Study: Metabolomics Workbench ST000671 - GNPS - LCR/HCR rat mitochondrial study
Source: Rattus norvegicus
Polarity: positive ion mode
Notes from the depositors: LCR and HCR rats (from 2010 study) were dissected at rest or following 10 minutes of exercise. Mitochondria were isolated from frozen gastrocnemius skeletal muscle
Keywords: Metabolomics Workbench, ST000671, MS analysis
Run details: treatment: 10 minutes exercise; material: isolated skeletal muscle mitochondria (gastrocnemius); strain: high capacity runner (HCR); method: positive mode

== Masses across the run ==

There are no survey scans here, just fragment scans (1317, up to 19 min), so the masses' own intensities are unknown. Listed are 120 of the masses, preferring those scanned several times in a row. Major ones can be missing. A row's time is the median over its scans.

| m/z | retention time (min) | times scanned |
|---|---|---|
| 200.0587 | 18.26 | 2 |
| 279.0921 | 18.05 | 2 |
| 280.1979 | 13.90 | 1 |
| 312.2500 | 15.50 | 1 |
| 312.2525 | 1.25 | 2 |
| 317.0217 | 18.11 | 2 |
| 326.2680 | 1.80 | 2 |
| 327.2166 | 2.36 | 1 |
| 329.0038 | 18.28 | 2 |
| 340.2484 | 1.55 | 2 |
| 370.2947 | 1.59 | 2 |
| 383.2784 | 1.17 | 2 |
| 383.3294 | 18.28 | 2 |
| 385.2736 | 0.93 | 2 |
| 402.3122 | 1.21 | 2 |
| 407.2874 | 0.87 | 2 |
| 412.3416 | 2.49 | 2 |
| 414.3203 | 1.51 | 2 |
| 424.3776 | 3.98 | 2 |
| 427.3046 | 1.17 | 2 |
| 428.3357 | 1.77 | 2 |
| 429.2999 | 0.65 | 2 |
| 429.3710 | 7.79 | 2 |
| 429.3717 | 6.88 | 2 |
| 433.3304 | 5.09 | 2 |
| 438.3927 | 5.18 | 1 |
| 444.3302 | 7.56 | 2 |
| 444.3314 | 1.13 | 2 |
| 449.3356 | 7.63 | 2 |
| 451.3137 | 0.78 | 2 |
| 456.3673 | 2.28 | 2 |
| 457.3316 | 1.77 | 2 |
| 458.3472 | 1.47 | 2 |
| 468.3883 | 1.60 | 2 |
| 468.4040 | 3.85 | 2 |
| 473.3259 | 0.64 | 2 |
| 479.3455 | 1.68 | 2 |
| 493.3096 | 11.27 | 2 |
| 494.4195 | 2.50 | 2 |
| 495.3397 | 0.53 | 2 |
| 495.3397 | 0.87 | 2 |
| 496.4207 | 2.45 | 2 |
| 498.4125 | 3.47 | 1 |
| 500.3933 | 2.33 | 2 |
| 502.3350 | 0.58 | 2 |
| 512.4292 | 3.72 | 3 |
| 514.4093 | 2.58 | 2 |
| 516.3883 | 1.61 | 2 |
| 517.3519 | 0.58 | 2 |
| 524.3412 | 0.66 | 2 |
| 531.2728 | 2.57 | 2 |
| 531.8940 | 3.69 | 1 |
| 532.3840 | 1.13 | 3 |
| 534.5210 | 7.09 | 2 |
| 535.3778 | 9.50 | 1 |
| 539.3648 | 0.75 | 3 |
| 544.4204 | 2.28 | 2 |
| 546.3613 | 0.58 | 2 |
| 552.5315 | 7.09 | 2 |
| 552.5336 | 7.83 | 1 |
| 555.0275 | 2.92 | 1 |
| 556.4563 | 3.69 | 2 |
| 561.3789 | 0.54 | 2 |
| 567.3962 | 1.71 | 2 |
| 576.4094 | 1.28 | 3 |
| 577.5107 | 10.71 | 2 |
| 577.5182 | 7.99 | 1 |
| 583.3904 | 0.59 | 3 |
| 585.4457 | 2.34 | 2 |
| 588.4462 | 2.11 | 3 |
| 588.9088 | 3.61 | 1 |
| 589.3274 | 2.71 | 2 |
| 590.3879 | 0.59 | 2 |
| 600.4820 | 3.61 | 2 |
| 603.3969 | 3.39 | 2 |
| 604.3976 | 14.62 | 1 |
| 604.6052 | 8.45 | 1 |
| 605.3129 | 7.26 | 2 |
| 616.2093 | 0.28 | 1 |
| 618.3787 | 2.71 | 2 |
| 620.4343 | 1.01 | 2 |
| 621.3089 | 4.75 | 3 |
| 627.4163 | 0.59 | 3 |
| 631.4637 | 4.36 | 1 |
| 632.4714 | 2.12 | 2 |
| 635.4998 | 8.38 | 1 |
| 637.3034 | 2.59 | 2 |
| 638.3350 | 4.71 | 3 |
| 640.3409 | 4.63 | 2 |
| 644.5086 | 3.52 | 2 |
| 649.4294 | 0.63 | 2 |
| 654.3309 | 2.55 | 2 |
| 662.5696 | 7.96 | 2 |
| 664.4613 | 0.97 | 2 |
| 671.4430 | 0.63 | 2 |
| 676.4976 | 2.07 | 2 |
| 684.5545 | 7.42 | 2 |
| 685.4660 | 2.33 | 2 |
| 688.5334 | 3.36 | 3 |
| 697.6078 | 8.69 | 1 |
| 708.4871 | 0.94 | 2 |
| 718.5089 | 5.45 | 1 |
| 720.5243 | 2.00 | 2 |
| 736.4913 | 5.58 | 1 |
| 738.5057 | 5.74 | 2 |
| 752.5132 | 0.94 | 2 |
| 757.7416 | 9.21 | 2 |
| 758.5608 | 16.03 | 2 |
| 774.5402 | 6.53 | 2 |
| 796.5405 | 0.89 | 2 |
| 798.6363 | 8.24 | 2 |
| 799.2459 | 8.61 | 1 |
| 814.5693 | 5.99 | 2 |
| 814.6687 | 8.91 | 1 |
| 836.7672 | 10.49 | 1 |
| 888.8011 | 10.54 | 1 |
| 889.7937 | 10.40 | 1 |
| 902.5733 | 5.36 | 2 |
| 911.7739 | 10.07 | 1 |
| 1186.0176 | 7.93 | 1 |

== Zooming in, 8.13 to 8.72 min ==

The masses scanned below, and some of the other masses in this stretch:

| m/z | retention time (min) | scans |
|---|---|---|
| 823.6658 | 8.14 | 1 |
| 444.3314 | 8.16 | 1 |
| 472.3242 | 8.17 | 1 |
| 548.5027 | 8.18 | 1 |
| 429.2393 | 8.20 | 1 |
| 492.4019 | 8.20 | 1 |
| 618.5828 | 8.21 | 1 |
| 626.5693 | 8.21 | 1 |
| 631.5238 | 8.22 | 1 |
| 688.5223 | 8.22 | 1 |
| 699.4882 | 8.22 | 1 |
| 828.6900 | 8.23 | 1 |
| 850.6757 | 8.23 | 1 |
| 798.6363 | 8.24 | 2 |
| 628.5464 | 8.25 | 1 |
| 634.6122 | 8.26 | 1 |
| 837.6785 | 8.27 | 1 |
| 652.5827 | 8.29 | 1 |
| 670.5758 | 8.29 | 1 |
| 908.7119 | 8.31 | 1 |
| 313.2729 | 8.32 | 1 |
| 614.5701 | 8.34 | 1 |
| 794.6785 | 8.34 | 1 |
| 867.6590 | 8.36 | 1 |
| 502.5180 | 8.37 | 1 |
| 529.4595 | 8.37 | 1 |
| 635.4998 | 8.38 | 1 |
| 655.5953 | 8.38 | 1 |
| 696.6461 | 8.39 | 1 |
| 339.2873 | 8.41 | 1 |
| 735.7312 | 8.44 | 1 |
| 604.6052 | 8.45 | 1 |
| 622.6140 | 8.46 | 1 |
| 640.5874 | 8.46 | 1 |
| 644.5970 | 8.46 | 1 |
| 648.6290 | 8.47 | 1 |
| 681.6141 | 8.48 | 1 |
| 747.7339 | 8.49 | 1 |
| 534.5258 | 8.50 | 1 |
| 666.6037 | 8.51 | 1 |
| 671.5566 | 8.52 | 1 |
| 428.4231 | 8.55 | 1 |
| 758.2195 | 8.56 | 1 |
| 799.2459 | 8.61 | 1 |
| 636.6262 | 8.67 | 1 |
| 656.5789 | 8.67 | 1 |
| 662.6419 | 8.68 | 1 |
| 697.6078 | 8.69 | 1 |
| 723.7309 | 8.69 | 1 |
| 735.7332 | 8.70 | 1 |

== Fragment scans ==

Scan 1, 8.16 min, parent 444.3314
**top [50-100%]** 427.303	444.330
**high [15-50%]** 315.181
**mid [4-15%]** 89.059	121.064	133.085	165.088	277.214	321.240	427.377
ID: Tentatively CC(C)(C)CC(C)(C)c1ccc(OCCOCCOCCOCCOCCO)cc1 or a related isomer (C24H42O6, [M+NH4]+). Confidence 0.52. Class: Benzene and substituted derivatives.
Annotated peaks: 121.064 = C8H9O+ | 315.181 = C16H27O6+ | 427.303 = C24H43O6+ (loss of NH3) | 444.330 = C24H46NO6+ (precursor)
Chance of each structure for C24H42O6 [M+NH4]+: 0.44 CC(C)(C)CC(C)(C)c1ccc(OCCOCCOCCOCCOCCO)cc1 | 0.56 not listed

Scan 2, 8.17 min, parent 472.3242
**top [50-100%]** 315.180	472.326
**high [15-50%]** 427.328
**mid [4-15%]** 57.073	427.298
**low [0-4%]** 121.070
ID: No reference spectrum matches. Tentative formulas, best first: C25H46NO7+ 0.15.

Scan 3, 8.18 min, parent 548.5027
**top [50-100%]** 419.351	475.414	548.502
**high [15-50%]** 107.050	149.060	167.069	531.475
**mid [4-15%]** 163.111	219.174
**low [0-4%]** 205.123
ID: Composition C35H66NO3+; not identified further. Confidence 1.00.
Annotated peaks: 107.050 = C7H7O+ | 149.060 = C9H9O2+ | 163.111 = C11H15O+ | 167.069 = C9H11O3+ | 219.174 = C15H23O+ | 419.351 = C27H47O3+ | 475.414 = C31H55O3+ (loss of C4H11N) | 531.475 = C35H63O3+ (loss of NH3) | 548.502 = C35H66NO3+ (precursor)

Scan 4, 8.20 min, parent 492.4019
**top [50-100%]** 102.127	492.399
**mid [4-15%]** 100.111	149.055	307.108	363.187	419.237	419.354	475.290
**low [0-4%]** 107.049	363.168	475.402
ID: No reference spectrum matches. Tentative formulas, best first: C30H54NO4+ 0.31. By mass alone: 102.127 C6H16N+, 100.111 C6H14N+.

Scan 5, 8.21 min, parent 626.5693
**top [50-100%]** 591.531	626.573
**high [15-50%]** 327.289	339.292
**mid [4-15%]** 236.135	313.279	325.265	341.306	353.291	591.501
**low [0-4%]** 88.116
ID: Composition C38H76NO5+; not identified further. Confidence 1.00. Class: Glycerolipids.
Annotated peaks: 327.289 = C20H39O3+ | 339.292 = C24H37N+• | 341.306 = C21H41O3+ | 591.531 = C38H71O4+ (loss of H2O + NH3) | 626.573 = C38H76NO5+ (precursor)

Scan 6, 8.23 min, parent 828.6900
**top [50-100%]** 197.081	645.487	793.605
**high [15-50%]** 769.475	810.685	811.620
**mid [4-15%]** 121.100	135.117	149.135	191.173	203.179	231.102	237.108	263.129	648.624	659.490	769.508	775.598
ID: Composition C48H94NO9+; not identified further. This scan alone may not settle the call.

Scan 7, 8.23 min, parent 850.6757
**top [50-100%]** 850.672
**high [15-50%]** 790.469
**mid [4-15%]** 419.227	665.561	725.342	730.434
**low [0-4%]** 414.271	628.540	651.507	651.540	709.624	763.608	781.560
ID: Ion formula probably C48H93NNaO9+. This ion alone may not settle the call. Confidence 0.78.
Annotated peaks: 414.271 = C18H40NO9+ | 651.540 = C36H75O9+ | 665.561 = C40H75NO6+• | 850.672 = C48H93NNaO9+ (precursor)

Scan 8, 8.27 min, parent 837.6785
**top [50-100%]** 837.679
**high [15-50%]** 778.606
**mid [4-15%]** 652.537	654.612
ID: Probably SM 42:1;O2, C47H95N2O6P, as [M+Na]+. Confidence 0.76.
Annotated peaks: 652.537 = C37H76NNaO4P+ | 778.606 = C44H86NNaO6P+ (loss of C3H9N) | 837.679 = C47H95N2NaO6P+ (precursor)

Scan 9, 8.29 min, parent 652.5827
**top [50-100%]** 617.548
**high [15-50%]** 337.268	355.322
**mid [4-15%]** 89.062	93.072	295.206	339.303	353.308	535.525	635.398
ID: C40H78NO5+; most likely C40H74O5 as [M+NH4]+. No structure assigned. Confidence 1.00.
Annotated peaks: 295.206 = C21H27O+ | 339.303 = C25H39+ | 353.308 = C25H39N+• | 355.322 = C22H43O3+ | 535.525 = C39H67+ | 617.548 = C40H73O4+ (loss of H2O + NH3)

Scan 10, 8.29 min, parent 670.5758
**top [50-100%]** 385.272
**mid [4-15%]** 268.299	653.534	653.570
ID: C43H76NO4+; most likely C43H72O4 as [M+NH4]+. No structure assigned. Confidence 0.93.
Annotated peaks: 268.299 = C18H38N+ | 385.272 = C25H37O3+

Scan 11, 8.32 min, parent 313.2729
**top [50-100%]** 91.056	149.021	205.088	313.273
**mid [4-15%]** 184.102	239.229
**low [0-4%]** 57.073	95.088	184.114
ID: Ion formula probably C19H37O3+. Possibly formed in the source.

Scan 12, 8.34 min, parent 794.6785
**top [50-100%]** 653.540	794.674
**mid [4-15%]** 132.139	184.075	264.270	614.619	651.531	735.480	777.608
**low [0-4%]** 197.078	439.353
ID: Ion formula probably C48H92NO7+.

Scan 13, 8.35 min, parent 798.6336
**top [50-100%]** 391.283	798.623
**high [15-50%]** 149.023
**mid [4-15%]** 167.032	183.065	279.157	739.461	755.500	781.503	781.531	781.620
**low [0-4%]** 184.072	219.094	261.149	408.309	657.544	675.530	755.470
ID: Probably PC O-36:0, C44H90NO7P, as [M+Na]+. This ion alone may not settle the call. Confidence 0.83.
Annotated peaks: 149.023 = C8H5O3+ | 183.065 = C9H11O4+

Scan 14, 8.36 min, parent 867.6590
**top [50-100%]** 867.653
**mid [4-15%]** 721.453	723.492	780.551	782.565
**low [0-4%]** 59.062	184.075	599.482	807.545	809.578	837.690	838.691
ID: Ion formula probably C49H92N2O8P+.
Annotated peaks: 184.075 = C12H10NO+ | 723.492 = C41H72O8P+ | 780.551 = C44H79NO8P+ (loss of C5H13N) | 782.565 = C44H81NO8P+ (loss of C5H11N) | 809.578 = C45H82N2O8P+ (loss of C4H10) | 867.653 = C49H92N2O8P+ (precursor)

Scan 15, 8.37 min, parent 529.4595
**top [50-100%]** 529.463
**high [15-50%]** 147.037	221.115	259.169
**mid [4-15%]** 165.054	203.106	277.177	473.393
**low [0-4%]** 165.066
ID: Composition C35H61O3+; not identified further. This scan alone may not settle the call.

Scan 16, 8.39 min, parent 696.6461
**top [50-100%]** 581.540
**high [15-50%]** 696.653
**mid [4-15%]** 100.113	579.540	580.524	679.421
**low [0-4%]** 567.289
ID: Ion formula probably C43H86NO5+. Confidence 0.77.
Annotated peaks: 100.113 = C6H14N+ | 696.653 = C43H86NO5+ (precursor)

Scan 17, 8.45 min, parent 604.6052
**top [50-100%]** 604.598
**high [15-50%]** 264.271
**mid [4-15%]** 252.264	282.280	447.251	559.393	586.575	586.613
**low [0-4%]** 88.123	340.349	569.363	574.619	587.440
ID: Ion formula probably C40H78NO2+.

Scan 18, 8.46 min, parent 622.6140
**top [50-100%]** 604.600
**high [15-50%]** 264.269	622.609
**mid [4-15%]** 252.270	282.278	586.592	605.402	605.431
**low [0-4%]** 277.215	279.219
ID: Cer 18:1;O2/22:0, C40H79NO3, [M+H]+; ceramide by its class-specific fragments. Double-bond positions are not determined.
Annotated peaks: 252.270 = C17H34N+ | 264.269 = C18H34N+ | 282.278 = C18H36NO+ | 586.592 = C40H76NO+ (loss of 2 H2O) | 604.600 = C40H78NO2+ (loss of H2O) | 622.609 = C40H80NO3+ (precursor)

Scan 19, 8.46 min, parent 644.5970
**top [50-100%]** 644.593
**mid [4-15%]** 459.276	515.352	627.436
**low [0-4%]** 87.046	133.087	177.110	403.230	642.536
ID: Appears at about the same time as scan 18, and together they fit one molecule, C40H79NO3, as [M+H]+ there and [M+Na]+ here. So this ion is probably C40H79NNaO3+.

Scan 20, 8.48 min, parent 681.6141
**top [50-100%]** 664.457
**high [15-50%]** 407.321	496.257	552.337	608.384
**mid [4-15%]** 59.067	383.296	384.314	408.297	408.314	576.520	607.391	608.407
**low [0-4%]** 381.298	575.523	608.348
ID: Ion formula probably C41H81N2O5+. This ion alone may not settle the call. Much of the strong signal is not assigned to this ion.

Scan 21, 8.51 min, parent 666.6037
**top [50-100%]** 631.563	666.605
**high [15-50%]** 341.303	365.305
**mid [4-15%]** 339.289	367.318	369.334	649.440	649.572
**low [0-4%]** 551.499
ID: Fragments are those of a diacylglycerol. Mass fits DG 38:2, C41H76O5, as [M+NH4]+.
Annotated peaks: 339.289 = C21H39O3+ | 341.303 = C21H41O3+ | 365.305 = C23H41O3+ | 367.318 = C23H43O3+ | 369.334 = C23H45O3+ | 631.563 = C41H75O4+ (loss of H2O + NH3) | 649.572 = C41H77O5+ (loss of NH3) | 666.605 = C41H80NO5+ (precursor)

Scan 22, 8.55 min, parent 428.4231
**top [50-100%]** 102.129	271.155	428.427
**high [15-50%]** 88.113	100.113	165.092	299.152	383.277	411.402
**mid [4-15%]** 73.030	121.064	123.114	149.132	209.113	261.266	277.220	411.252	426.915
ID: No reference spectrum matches. Formula: undetermined. By mass alone: 149.132 C11H17+, 102.129 C6H16N+, 88.113 C5H14N+.

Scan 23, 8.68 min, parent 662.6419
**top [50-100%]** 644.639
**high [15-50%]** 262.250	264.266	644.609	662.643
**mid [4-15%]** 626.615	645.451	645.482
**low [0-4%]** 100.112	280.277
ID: Composition C43H84NO3+; not identified further. This scan alone may not settle the call.

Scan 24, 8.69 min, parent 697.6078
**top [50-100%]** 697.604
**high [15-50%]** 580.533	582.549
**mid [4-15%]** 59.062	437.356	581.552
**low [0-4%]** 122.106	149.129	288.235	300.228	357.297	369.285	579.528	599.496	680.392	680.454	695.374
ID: Likely inorganic or metal-containing ion. Confidence 0.80.

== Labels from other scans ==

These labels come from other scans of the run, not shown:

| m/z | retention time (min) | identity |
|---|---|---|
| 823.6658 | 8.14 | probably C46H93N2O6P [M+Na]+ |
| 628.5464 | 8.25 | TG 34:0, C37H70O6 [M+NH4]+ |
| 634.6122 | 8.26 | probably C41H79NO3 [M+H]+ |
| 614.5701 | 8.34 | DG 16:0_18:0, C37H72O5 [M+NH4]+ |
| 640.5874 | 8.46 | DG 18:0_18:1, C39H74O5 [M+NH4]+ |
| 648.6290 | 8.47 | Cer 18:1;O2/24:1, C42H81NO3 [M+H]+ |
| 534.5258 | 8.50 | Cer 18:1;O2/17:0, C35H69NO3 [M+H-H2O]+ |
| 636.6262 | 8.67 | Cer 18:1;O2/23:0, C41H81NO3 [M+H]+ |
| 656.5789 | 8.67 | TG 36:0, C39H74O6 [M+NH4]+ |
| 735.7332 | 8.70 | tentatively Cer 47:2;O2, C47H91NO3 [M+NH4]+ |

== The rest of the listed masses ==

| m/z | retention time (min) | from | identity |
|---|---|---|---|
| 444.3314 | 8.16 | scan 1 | tentatively CC(C)(C)CC(C)(C)c1ccc(OCCOCCOCCOCCOCCO)cc1 or an isomer, C24H42O6 [M+NH4]+, usually a lab contaminant |
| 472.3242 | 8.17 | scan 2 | not assigned |
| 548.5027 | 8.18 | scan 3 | C35H66NO3+ |
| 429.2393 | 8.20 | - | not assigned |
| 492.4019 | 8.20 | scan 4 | not assigned |
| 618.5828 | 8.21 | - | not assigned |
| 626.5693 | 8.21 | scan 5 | C38H76NO5+ |
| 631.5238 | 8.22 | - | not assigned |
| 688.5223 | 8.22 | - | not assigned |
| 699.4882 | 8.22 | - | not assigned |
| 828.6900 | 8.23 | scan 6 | probably C48H94NO9+ |
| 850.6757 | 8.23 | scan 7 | tentatively C48H93NNaO9+ |
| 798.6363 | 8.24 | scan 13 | likely PC O-36:0, C44H90NO7P [M+Na]+ |
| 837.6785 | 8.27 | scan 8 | likely SM 42:1;O2, C47H95N2O6P [M+Na]+ |
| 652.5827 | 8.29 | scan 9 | probably C40H74O5 [M+NH4]+ |
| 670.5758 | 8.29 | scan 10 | probably C43H72O4 [M+NH4]+ |
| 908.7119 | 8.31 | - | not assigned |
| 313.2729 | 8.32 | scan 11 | tentatively C19H37O3+ |
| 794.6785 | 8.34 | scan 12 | tentatively C48H92NO7+ |
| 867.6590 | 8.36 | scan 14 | tentatively C49H92N2O8P+ |
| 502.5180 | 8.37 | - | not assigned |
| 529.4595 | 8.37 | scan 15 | probably C35H61O3+ |
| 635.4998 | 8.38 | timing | probably [M+K]+ of the molecule that gives 614.5701 (DG 16:0_18:0) |
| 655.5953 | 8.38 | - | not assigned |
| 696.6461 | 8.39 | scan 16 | tentatively C43H86NO5+ |
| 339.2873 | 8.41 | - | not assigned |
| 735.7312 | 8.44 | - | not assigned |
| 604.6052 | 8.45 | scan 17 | tentatively C40H78NO2+ |
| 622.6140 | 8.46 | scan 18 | Cer 18:1;O2/22:0, C40H79NO3 [M+H]+ |
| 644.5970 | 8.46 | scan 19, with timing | probably [M+Na]+ of the molecule that gives 622.6140 (Cer 18:1;O2/22:0) |
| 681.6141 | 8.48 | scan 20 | tentatively C41H81N2O5+ (the spectrum may be mixed) |
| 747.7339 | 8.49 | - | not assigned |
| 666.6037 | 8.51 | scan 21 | DG 38:2, C41H76O5 [M+NH4]+ |
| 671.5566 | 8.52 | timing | probably [M+Na]+ of the molecule that gives 666.6037 (DG 38:2) |
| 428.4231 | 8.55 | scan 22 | not assigned |
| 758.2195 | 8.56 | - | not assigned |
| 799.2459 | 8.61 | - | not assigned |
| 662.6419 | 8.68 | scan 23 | probably C43H84NO3+ |
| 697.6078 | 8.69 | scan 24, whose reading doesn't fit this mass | not assigned |
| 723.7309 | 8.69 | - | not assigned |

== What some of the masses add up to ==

- At 8.34 min, 2 masses probably come from one molecule, DG 16:0_18:0 (C37H72O5): 614.5701 [M+NH4]+ and 635.4998 [M+K]+.
- At 8.46 min, 2 masses probably come from one molecule, Cer 18:1;O2/22:0 (C40H79NO3): 622.6140 [M+H]+ and 644.5970 [M+Na]+.
- At 8.51 min, 2 masses probably come from one molecule, DG 38:2 (C41H76O5): 666.6037 [M+NH4]+ and 671.5566 [M+Na]+.